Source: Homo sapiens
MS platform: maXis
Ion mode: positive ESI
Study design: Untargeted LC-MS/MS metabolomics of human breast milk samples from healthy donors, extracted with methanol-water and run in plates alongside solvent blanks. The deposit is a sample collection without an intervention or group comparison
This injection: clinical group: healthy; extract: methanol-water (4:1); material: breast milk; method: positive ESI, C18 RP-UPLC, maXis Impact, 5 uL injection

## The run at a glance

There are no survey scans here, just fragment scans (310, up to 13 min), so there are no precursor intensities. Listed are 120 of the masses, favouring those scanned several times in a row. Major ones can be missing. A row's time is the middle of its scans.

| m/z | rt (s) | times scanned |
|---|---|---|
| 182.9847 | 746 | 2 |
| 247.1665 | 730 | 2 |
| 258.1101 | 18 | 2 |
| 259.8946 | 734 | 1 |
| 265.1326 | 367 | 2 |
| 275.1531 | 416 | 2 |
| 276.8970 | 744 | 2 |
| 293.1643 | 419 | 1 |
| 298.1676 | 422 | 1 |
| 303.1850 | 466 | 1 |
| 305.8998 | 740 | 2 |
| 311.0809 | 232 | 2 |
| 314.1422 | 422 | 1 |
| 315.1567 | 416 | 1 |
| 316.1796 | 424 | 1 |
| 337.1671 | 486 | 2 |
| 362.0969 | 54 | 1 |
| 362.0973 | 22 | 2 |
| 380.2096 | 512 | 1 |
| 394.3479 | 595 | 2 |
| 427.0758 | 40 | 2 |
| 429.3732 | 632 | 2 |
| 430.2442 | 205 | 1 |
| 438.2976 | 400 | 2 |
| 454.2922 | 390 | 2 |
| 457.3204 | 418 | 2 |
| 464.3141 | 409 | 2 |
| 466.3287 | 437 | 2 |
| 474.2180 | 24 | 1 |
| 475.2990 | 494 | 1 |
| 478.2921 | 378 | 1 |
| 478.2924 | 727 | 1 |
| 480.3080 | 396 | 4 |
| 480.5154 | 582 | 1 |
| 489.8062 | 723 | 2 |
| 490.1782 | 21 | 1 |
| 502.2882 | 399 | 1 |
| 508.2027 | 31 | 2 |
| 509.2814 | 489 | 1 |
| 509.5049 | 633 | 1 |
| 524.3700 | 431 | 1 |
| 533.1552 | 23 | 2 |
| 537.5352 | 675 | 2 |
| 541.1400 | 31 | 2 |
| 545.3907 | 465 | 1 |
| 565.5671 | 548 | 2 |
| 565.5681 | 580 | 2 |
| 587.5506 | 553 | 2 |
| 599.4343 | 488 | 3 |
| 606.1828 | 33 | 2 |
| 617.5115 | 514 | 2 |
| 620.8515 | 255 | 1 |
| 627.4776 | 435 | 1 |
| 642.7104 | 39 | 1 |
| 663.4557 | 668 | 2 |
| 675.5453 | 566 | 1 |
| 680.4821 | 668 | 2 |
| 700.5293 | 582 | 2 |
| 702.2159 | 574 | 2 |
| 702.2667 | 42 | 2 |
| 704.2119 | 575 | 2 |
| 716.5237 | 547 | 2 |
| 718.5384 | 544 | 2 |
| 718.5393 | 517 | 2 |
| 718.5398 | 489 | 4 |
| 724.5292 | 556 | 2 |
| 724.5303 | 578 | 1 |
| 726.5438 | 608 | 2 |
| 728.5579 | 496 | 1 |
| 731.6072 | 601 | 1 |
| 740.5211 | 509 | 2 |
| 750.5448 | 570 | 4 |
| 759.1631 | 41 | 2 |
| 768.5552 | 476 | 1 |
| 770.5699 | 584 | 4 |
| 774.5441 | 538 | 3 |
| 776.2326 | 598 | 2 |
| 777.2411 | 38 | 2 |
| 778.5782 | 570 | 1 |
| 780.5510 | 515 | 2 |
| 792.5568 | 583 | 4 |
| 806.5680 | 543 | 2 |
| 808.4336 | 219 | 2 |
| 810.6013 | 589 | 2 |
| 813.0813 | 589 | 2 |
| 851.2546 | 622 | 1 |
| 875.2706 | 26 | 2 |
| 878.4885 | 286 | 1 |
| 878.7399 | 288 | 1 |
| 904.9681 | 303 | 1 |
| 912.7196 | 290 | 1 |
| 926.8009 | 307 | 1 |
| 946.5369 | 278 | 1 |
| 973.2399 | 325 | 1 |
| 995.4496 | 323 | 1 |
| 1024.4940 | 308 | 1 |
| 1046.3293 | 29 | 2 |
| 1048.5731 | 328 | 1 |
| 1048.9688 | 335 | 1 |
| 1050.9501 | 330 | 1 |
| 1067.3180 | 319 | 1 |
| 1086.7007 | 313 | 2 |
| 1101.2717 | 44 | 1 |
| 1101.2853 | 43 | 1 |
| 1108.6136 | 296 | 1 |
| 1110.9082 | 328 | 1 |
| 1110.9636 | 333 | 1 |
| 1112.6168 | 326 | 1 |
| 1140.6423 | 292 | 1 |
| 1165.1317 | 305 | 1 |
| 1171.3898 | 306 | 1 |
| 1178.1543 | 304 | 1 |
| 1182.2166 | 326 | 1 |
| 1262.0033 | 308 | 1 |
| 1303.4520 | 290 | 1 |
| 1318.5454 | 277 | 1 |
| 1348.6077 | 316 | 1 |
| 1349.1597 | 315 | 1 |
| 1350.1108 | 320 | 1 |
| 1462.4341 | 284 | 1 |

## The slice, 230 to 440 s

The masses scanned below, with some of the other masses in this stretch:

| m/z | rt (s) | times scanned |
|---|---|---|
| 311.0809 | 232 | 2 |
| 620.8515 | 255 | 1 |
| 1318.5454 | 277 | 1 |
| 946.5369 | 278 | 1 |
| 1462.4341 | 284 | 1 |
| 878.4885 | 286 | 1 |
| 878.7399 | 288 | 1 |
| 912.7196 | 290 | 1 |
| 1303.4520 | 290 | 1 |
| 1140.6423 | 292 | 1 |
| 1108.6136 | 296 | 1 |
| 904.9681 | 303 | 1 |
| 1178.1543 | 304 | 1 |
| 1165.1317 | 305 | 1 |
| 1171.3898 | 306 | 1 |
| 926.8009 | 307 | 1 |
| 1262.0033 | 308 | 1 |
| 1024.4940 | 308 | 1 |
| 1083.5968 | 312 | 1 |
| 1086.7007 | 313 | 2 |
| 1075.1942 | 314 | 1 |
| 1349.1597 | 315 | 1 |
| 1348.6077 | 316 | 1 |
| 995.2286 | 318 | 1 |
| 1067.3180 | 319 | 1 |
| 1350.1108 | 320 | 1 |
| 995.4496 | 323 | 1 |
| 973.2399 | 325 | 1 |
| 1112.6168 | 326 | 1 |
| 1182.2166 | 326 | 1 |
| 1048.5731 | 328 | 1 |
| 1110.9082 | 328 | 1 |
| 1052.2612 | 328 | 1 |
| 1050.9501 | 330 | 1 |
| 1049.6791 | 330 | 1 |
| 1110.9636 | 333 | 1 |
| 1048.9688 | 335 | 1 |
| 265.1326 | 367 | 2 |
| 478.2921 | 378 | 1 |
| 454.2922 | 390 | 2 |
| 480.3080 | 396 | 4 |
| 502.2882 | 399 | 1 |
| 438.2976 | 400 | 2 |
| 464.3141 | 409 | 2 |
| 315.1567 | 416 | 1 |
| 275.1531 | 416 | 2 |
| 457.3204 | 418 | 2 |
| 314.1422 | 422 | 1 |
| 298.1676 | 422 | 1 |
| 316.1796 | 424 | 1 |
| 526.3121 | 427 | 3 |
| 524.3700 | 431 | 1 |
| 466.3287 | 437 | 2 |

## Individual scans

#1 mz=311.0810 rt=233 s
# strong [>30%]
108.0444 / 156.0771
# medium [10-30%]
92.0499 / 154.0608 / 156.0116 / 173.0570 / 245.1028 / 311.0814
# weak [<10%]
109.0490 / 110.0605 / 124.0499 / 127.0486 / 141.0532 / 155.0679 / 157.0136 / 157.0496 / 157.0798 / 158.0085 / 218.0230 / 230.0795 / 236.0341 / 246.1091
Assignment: Likely Sulfadimethoxine, COc1cc(NS(=O)(=O)c2ccc(N)cc2)nc(OC)n1 (C12H14N4O4S, [M+H]+). Confidence 0.79. Class: Benzene and substituted derivatives.
Fragment ions: 92.0499 = C6H6N+ (*c1ccc(N)cc1) | 108.0444 = C6H6NO+ | 154.0608 = C6H8N3O2+ (*Nc1cc(OC)nc(OC)n1) | 156.0116 = C6H6NO2S+ (*S(=O)(=O)c1ccc(N)cc1) | 156.0771 = C6H10N3O2+ (*Nc1cc(OC)nc(OC)n1) | 218.0230 = C6H8N3O4S+ (*S(=O)(=O)Nc1cc(OC)nc(OC)n1) | 245.1028 = C12H13N4O2+ loss of H2O2S | 311.0814 = C12H15N4O4S+ (precursor)
Ranked candidates for C12H14N4O4S [M+H]+: Sulfadimethoxine, COc1cc(NS(=O)(=O)c2ccc(N)cc2)nc(OC)n1: 79% | sulphamoprine, COc1cc(OC)nc(NS(=O)(=O)c2ccc(N)cc2)n1: 9% | Sulfadoxine, COc1ncnc(NS(=O)(=O)c2ccc(N)cc2)c1OC: 5% | other: 7%

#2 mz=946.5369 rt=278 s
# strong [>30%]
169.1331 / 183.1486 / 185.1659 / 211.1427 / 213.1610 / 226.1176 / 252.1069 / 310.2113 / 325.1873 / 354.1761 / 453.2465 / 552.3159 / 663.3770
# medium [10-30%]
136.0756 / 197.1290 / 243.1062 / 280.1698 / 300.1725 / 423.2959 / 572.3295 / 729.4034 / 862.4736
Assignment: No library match. No confident formula. Low-mass fragments fit 136.0756 C8H10NO+. Possible markers: 136.0756 (tyrosine immonium).

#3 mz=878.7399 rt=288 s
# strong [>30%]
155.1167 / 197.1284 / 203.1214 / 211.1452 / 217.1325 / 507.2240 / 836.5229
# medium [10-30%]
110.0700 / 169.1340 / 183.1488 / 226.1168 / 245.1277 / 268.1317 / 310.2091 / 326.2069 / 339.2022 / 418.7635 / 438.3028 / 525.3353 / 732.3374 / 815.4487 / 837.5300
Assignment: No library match. No confident formula. Low-mass fragments fit 169.1340 C9H17N2O+.

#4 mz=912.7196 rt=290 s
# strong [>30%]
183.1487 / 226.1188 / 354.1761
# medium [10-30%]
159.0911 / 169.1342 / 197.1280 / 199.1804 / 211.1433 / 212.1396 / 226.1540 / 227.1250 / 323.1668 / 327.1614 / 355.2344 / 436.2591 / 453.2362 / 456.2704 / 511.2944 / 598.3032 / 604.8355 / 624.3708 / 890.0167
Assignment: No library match. No confident formula. Low-mass fragments fit 169.1342 C9H17N2O+.

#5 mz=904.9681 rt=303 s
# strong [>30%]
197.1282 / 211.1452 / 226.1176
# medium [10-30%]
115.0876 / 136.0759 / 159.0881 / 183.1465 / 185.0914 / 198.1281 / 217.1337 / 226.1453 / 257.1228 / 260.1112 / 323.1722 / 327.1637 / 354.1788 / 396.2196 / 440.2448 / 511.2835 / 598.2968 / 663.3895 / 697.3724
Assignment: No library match. No confident formula. Low-mass fragments fit 136.0759 C8H10NO+. Possible markers: 136.0759 (tyrosine immonium).

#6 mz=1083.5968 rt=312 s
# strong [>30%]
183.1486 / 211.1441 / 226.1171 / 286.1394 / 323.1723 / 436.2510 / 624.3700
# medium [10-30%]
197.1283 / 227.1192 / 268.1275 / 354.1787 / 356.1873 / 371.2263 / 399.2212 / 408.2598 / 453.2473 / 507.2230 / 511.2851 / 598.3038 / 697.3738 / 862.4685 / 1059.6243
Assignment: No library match. No confident formula.

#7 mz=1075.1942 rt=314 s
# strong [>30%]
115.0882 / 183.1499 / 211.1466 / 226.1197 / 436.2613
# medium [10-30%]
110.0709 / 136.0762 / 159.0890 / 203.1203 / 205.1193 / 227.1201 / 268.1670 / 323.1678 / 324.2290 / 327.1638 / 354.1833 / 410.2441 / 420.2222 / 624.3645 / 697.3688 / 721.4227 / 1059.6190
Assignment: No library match. No confident formula. Low-mass fragments fit 136.0762 C8H10NO+, 110.0709 C5H8N3+. Possible markers: 136.0762 (tyrosine immonium), 110.0709 (histidine immonium).

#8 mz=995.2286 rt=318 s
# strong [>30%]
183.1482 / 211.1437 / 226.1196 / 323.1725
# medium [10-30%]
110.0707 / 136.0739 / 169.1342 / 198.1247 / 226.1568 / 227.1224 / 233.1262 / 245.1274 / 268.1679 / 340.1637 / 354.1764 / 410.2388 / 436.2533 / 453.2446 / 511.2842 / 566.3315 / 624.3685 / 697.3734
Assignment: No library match. No confident formula. Low-mass fragments fit 169.1342 C9H17N2O+, 110.0707 C5H8N3+. Possible markers: 110.0707 (histidine immonium).

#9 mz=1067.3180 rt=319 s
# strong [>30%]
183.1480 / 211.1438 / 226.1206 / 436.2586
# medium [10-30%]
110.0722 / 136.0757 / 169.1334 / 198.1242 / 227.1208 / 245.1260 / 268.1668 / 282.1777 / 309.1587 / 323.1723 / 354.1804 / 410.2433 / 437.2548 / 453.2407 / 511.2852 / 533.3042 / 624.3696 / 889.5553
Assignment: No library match. No confident formula. Low-mass fragments fit 169.1334 C9H17N2O+, 136.0757 C8H10NO+. Possible markers: 136.0757 (tyrosine immonium).

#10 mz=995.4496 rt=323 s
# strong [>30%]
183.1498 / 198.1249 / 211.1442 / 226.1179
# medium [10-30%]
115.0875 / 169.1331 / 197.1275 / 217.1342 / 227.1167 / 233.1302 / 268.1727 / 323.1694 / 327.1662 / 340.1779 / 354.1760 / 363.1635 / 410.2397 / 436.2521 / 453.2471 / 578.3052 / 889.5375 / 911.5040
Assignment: Ion formula probably C43H68N11O12S2+. The selected precursor is its M+1 isotope peak. Confidence 0.62.

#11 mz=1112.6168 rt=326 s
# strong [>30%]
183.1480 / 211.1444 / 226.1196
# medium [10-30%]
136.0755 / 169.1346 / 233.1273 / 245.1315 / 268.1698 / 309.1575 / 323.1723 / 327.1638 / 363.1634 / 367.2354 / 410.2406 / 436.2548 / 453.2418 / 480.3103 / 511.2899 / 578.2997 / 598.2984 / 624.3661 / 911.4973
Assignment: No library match. No confident formula. Low-mass fragments fit 136.0755 C8H10NO+.

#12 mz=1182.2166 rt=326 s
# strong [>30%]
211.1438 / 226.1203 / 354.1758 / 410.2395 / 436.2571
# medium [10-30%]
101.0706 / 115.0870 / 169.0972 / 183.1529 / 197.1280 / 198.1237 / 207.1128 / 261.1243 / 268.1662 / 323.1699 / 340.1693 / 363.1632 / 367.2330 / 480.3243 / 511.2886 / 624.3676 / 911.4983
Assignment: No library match. No confident formula. Low-mass fragments fit 169.0972 C8H13N2O2+, 115.0870 C5H11N2O+, 101.0706 C4H9N2O+.

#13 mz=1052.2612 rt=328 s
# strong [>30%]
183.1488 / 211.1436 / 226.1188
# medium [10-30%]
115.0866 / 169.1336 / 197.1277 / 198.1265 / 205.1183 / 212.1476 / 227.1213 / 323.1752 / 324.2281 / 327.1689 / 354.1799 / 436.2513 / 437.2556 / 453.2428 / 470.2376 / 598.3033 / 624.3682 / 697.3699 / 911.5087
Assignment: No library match. No confident formula. Low-mass fragments fit 169.1336 C9H17N2O+, 115.0866 C5H11N2O+.

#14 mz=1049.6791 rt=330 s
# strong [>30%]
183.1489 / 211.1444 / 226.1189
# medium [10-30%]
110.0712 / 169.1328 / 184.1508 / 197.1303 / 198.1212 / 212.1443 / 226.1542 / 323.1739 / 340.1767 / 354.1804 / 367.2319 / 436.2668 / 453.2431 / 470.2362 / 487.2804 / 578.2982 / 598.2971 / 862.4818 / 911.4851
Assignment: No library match. No confident formula. Low-mass fragments fit 110.0712 C5H8N3+. Possible markers: 110.0712 (histidine immonium).

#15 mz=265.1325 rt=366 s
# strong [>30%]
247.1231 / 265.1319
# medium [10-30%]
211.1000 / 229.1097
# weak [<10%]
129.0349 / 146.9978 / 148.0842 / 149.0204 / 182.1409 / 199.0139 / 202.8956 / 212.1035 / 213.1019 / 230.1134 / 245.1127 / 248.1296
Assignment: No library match. No confident formula. Losses from the precursor: H2O to 247.1231, 3 H2O to 211.1000.

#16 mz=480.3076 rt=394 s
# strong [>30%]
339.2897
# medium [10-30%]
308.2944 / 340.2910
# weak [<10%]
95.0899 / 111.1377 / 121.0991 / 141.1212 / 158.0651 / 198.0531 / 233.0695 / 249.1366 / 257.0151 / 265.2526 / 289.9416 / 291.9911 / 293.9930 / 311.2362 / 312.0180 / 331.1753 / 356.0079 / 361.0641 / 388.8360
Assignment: [M+H]+ of LPE 18:1, C23H46NO7P (rule-based lipid annotation). The chain is known only by its carbons and double bonds.
Fragment ions: 198.0531 = C5H13NO5P+ | 265.2526 = C18H33O+ | 308.2944 = C20H38NO+ | 311.2362 = C22H31O+ | 339.2897 = C21H39O3+

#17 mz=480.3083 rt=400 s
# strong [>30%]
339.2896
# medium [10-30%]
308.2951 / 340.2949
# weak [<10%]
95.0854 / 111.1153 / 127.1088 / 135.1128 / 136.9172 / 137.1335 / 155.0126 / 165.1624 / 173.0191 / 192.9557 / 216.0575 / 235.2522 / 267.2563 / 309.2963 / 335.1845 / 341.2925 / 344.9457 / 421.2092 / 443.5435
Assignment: Fragments are those of a lysophosphatidylethanolamine. Mass fits LPE 18:1, C23H46NO7P, as [M+H]+.
Fragment ions: 308.2951 = C20H38NO+ | 339.2896 = C21H39O3+

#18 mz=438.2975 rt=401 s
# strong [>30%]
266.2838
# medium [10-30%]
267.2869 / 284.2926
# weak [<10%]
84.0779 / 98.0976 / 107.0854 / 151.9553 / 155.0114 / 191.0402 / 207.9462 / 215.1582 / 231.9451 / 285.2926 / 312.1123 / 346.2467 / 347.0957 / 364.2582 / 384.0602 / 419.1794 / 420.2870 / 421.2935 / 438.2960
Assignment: Tentatively the lipid LPE O-16:1 (C21H44NO6P, [M+H]+). A better scan would help confirm this. Confidence 0.57.
Fragment ions: 155.0114 = C3H8O5P+ | 266.2838 = C18H36N+ | 420.2870 = C21H43NO5P+ loss of H2O | 438.2960 = C21H45NO6P+ (precursor)

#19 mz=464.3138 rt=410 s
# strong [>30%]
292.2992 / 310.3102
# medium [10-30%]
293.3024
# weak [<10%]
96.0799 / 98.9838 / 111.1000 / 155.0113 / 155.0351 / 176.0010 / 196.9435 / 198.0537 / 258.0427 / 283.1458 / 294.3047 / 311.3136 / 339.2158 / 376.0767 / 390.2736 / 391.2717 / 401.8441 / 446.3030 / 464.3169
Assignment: Likely formula C23H46NO6P ([M+H]+, ion C23H47NO6P+). Confidence 0.98.
Fragment ions: 98.9838 = H4O4P+ | 155.0113 = C3H8O5P+ | 292.2992 = C20H38N+ | 310.3102 = C20H40NO+ | 446.3030 = C23H45NO5P+ loss of H2O | 464.3169 = C23H47NO6P+ (precursor)
Ranked candidates for C23H46NO6P [M+H]+: CCCCCC=CCC=CCCCCCCCCNCCOP(=O)(O)OCC(O)CO (in silico): 14% | other: 86%

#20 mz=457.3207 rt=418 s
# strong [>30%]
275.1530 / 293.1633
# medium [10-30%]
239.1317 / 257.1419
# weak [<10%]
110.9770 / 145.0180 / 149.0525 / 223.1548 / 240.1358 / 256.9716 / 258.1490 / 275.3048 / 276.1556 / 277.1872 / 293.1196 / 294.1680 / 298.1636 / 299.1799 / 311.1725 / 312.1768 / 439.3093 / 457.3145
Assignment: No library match. Formula candidates: C23H45N4O3S+ 0.12.

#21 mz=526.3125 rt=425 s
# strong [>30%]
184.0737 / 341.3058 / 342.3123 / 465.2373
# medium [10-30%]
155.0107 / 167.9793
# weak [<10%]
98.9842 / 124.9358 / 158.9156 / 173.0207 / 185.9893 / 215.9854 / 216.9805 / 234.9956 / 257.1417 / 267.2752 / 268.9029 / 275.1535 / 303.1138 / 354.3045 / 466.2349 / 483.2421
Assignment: Tentatively the lipid LPS 18:0 (C24H48NO9P, [M+H]+). Confidence 0.61.
Fragment ions: 98.9842 = H4O4P+ | 155.0107 = C3H8O5P+ | 173.0207 = C3H10O6P+ | 184.0737 = C5H15NO4P+ | 341.3058 = C21H41O3+

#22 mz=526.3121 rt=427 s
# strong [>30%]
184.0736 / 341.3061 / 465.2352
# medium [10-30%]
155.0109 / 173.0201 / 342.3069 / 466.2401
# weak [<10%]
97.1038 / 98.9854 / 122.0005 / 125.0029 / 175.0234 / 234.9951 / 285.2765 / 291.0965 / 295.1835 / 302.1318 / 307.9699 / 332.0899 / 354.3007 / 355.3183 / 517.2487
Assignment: Tentatively the lipid LPS 18:0 (C24H48NO9P, [M+H]+). Confidence 0.61.
Fragment ions: 122.0005 = C2H5NO3P+ | 155.0109 = C3H8O5P+ | 173.0201 = C3H10O6P+ | 175.0234 = C6H7O6+ | 184.0736 = C5H15NO4P+ | 341.3061 = C21H41O3+ | 354.3007 = C21H40NO3+

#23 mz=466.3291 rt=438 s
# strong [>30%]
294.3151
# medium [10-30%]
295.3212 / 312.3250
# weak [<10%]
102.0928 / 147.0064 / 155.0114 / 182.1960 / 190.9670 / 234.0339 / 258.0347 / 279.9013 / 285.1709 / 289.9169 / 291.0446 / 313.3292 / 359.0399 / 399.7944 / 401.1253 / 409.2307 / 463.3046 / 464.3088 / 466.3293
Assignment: Likely the lipid LPE O-18:1 (C23H48NO6P, [M+H]+). A better scan would help confirm this. Confidence 0.71.
Fragment ions: 155.0114 = C3H8O5P+ | 294.3151 = C20H40N+ | 466.3293 = C23H49NO6P+ (precursor)

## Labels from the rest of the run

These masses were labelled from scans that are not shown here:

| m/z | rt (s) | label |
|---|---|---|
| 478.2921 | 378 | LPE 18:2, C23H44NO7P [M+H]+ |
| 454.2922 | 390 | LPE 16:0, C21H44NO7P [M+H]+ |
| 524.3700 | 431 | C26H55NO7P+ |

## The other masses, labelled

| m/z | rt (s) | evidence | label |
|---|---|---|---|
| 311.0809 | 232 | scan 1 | likely Sulfadimethoxine, C12H14N4O4S [M+H]+, often an added standard |
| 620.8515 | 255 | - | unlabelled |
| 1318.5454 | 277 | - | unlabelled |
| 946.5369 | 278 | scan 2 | unlabelled |
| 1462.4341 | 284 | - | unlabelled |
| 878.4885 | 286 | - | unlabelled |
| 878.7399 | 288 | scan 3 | unlabelled |
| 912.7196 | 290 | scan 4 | unlabelled |
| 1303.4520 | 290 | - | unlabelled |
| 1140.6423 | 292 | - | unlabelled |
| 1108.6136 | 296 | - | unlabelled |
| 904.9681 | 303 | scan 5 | unlabelled |
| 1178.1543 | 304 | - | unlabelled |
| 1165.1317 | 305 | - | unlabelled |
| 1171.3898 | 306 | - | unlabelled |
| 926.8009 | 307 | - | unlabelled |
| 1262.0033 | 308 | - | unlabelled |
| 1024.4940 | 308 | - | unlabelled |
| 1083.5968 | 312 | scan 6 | unlabelled |
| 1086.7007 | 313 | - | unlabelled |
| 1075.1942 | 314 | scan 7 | unlabelled |
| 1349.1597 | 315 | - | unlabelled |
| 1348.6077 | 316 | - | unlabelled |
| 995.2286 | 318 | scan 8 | unlabelled |
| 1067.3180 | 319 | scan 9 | unlabelled |
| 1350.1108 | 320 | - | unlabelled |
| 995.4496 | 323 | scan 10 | perhaps an isotope peak of C43H68N11O12S2+ |
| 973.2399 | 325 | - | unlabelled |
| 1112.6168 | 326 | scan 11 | unlabelled |
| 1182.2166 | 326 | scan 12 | unlabelled |
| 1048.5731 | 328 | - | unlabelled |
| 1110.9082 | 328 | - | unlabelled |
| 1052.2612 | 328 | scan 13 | unlabelled |
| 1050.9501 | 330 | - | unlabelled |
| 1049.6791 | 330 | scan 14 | unlabelled |
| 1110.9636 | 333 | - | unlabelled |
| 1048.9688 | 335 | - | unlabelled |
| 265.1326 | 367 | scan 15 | unlabelled |
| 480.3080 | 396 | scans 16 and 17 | LPE 18:1, C23H46NO7P [M+H]+ |
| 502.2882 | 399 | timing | probably [M+Na]+ of the molecule that gives 480.3080 (LPE 18:1) |
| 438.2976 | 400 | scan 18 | tentatively LPE O-16:1, C21H44NO6P [M+H]+ |
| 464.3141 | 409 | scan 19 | probably C23H46NO6P [M+H]+ |
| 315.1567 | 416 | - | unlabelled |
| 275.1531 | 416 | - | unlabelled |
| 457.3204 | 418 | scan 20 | unlabelled |
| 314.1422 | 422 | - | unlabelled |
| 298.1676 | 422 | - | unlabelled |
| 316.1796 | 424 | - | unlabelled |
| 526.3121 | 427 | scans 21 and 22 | tentatively LPS 18:0, C24H48NO9P [M+H]+ |
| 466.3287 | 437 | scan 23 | likely LPE O-18:1, C23H48NO6P [M+H]+ |

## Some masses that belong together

- At 396 s, 2 masses probably come from one molecule, LPE 18:1 (C23H46NO7P): 480.3080 [M+H]+ and 502.2882 [M+Na]+.